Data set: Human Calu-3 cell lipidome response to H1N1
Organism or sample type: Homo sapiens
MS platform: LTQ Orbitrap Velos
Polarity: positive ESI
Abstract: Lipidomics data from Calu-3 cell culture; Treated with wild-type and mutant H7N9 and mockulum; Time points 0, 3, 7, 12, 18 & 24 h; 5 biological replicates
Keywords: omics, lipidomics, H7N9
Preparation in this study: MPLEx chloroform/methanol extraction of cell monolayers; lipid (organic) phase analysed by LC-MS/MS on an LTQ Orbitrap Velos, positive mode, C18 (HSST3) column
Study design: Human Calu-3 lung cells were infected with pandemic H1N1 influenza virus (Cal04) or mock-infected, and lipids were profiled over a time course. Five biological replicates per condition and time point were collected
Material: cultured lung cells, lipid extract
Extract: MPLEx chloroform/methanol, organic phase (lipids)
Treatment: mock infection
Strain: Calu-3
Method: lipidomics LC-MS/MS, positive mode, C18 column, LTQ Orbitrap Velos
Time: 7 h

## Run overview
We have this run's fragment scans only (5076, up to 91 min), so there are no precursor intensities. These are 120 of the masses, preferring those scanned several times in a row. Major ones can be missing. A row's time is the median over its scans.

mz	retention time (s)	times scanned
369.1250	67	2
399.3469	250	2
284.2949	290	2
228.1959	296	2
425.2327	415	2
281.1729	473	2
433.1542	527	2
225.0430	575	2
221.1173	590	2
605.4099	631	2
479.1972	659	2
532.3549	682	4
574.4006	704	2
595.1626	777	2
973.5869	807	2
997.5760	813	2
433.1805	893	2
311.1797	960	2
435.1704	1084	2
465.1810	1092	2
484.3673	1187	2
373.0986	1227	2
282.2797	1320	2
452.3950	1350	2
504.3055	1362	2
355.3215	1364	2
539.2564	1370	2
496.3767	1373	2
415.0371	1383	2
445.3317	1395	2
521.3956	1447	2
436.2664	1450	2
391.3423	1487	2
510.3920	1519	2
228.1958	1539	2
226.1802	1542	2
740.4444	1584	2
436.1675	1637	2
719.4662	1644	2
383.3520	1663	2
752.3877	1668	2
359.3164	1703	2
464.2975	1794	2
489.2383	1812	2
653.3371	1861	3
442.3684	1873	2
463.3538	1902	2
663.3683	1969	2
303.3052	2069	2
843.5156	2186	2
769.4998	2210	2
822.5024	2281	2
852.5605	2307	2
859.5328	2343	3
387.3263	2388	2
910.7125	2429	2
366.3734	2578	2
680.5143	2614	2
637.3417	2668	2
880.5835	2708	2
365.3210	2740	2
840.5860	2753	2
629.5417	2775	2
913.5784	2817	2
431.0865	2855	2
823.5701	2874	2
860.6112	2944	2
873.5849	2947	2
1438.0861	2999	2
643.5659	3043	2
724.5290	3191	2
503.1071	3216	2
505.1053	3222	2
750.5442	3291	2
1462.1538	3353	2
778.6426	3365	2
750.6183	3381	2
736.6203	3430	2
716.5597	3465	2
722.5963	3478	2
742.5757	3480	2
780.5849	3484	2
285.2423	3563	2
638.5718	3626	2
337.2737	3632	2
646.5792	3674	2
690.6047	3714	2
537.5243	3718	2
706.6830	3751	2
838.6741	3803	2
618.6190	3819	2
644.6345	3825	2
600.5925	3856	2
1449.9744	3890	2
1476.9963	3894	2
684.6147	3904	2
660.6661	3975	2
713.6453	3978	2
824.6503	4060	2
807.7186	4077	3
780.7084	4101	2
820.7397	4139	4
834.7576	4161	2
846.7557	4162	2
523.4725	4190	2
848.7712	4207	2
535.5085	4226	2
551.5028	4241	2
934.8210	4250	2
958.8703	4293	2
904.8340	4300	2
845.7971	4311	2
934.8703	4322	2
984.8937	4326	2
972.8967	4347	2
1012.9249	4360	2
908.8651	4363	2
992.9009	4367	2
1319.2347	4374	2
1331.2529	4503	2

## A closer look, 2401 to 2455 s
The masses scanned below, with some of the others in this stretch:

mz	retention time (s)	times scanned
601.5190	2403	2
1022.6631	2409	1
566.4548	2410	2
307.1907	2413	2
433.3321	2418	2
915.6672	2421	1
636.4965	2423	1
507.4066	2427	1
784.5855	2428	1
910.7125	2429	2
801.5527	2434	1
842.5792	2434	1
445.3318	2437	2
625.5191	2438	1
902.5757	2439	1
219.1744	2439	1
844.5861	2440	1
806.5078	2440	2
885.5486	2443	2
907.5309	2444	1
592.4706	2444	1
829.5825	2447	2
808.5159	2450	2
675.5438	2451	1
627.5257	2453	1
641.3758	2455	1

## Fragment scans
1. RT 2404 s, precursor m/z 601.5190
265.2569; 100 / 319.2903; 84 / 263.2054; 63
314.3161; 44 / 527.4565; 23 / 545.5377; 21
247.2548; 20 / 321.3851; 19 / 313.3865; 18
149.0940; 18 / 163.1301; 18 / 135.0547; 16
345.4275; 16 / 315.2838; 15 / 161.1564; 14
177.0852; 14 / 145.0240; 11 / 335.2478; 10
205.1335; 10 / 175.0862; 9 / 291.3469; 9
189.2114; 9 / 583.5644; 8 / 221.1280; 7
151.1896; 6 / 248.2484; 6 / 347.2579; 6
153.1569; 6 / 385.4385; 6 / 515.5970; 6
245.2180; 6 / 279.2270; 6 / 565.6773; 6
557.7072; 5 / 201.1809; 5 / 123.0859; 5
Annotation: Tentative composition C39H69O4+. This scan alone may not settle the call.

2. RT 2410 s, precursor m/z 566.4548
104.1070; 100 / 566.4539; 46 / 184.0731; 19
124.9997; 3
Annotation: Ion formula C30H65NO6P+; adduct and structure open. Estimated probability 1.00. Class: Glycerophospholipids.
Peaks:
- 566.4539 precursor
- 184.0731 C5H15NO4P+
- 104.1070 C5H14NO+

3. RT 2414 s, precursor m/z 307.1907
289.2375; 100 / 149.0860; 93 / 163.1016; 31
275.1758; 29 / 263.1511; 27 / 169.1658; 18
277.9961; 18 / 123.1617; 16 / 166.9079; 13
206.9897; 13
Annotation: Ion formula C18H27O4+; adduct and structure open. This scan alone may not settle the call.

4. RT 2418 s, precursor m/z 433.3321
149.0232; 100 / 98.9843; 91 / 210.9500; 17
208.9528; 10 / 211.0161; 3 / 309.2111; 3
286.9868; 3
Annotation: Tentative composition C27H45O4+. Some main peaks are unassigned, so the spectrum may be mixed.

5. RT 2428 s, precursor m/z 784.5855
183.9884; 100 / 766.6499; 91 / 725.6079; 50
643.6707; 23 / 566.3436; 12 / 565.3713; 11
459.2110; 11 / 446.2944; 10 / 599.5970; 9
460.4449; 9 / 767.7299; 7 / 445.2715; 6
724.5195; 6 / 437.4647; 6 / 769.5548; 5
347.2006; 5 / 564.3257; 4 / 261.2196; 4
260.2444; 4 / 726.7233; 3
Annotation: Tentative composition C44H83NO8P+. Some main peaks are unassigned, so the spectrum may be mixed.

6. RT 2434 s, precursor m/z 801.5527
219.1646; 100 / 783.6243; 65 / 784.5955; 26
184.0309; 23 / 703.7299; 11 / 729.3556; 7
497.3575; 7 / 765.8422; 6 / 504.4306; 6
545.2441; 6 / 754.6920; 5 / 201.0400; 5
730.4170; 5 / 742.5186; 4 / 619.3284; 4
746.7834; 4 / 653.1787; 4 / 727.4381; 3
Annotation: Tentative composition C48H73N4O6+. This ion alone may not settle the call. Some main peaks are unassigned, so the spectrum may be mixed.

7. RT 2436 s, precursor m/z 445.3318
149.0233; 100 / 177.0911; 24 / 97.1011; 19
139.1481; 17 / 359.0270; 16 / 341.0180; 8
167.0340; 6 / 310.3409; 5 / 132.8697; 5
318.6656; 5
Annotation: Ion C28H45O4+, likely [M+H]+ of C28H44O4; structure open. Estimated probability 0.81.
Possible structures for C28H44O4 [M+H]+ (probability):
- CCCCCCC=CCCOC(=O)c1ccccc1C(=O)OCCCCCCCCCC (in silico) 0.11
- something else 0.89
Peaks:
- 177.0911 C11H13O2+
- 167.0340 C8H7O4+
- 149.0233 C8H5O3+
- 139.1481 C10H19+
- 97.1011 C7H13+

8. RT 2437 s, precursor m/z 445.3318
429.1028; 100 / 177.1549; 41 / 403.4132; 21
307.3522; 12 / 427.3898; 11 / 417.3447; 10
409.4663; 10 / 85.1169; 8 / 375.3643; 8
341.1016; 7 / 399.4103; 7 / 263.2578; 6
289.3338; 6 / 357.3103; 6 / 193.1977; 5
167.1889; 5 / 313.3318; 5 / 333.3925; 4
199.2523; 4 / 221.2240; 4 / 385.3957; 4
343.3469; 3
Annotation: Tentative composition C28H45O4+. This scan alone may not settle the call. Some main peaks are unassigned, so the spectrum may be mixed.

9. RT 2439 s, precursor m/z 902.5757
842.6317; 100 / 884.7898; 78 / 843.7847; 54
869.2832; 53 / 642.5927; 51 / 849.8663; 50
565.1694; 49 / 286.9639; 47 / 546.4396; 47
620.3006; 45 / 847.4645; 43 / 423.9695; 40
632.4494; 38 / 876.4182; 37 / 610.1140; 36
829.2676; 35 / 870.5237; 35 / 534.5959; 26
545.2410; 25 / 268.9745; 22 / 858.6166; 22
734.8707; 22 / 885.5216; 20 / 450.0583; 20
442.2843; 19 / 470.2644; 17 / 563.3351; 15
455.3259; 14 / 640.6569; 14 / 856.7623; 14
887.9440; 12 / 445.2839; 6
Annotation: Tentative composition C47H85NO13P+. Some main peaks are unassigned, so the spectrum may be mixed.

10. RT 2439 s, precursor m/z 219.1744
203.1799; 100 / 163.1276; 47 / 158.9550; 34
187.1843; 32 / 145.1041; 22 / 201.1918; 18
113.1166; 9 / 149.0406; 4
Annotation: Tentative composition C15H23O+.

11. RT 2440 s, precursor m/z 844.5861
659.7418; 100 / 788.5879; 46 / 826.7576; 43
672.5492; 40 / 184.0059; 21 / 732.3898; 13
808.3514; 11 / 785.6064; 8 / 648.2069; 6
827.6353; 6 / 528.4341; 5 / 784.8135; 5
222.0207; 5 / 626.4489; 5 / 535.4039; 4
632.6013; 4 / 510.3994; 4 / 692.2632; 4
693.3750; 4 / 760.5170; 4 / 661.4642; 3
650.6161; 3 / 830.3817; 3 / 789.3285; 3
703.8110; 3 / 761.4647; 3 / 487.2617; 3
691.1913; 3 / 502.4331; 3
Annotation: Tentative composition C49H83NO8P+.

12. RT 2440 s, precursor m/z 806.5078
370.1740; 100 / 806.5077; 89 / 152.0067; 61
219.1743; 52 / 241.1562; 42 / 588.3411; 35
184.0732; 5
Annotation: Tentatively CC(C)Cc1cc(Cn2c(=O)n(Cc3cc(CC(C)C)c(O)c(C(C)(C)C)c3)c(=O)n(Cc3cc(CC(C)C)c(O)c(C(C)(C)C)c3)c2=O)cc(C(C)(C)C)c1O or a related isomer (C48H69N3O6, [M+Na]+). Estimated probability 0.51. Class: Benzene and substituted derivatives.
Peaks:
- 806.5077 precursor
- 370.1740 C18H25N3NaO4+
- 241.1562 C15H22NaO+
- 219.1743 C15H23O+
- 152.0067 C3H3N3NaO3+

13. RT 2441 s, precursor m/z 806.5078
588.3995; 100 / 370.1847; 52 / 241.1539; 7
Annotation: Ion C48H69N3NaO6+, likely [M+Na]+ of C48H69N3O6; structure open. Estimated probability 0.75. Class: Benzene and substituted derivatives. This scan alone may not settle the call.
Peaks:
- 241.1539 C12H21N2O3+

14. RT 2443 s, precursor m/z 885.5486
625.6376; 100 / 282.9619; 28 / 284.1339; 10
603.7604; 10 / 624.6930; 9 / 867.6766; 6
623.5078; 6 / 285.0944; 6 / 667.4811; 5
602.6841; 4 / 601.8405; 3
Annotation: Ion formula C47H82O13P+; adduct and structure open. This ion alone may not settle the call. Some main peaks are unassigned, so the spectrum may be mixed.

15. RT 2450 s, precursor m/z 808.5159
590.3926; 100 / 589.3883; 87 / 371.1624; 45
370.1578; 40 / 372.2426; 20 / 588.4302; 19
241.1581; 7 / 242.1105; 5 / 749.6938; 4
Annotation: Tentative composition C48H69N3NaO6+. The selected precursor is its M+2 isotope peak. Estimated probability 0.57.

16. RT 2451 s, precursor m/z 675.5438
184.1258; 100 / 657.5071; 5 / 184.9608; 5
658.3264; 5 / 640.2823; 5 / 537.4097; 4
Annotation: Tentative composition C37H76N2O6P+. Estimated probability 0.81.

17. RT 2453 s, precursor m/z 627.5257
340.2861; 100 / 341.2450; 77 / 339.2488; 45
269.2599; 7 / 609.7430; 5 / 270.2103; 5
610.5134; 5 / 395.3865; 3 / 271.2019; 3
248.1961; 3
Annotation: Tentative composition C41H69O4+. The selected precursor is its M+2 isotope peak.

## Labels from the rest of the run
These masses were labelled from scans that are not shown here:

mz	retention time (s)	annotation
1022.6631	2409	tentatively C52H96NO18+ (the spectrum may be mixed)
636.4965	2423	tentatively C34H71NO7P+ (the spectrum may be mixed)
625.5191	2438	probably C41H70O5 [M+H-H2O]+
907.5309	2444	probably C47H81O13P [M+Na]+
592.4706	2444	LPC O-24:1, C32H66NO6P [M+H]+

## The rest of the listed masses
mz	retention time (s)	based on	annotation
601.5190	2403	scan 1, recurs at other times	tentatively C39H69O4+ (perhaps background, or a peak's tail)
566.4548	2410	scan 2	C30H65NO6P+
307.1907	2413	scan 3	probably C18H27O4+
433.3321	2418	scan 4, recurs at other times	tentatively C27H45O4+ (the spectrum may be mixed) (perhaps background, or a peak's tail)
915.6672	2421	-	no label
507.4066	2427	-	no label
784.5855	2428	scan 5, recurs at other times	tentatively C44H83NO8P+ (the spectrum may be mixed) (perhaps background, or a peak's tail)
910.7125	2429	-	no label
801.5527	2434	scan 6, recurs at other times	tentatively C48H73N4O6+ (the spectrum may be mixed) (perhaps background, or a peak's tail)
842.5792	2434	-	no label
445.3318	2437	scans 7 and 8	probably C28H44O4 [M+H]+
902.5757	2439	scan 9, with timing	probably [M+NH4]+ of the molecule that gives 907.5309 (C47H81O13P)
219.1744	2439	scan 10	tentatively C15H23O+
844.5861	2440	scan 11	tentatively C49H83NO8P+
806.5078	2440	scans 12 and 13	tentatively CC(C)Cc1cc(Cn2c(=O)n(Cc3cc(CC(C)C)c(O)c(C(C)(C)C)c3)c(=O)n(Cc3cc(CC(C)C)c(O)c(C(C)(C)C)c3)c2=O)cc(C(C)(C)C)c1O or an isomer, C48H69N3O6 [M+Na]+, usually a lab contaminant
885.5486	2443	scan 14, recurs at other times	probably C47H82O13P+ (the spectrum may be mixed) (perhaps background, or a peak's tail)
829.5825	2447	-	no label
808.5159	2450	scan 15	perhaps an isotope peak of C48H69N3NaO6+
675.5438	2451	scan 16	tentatively C37H76N2O6P+
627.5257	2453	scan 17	perhaps an isotope peak of C41H69O4+
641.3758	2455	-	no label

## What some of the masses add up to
- At 2444 s, 2 masses probably come from one molecule, C47H81O13P: 907.5309 [M+Na]+ and 902.5757 [M+NH4]+.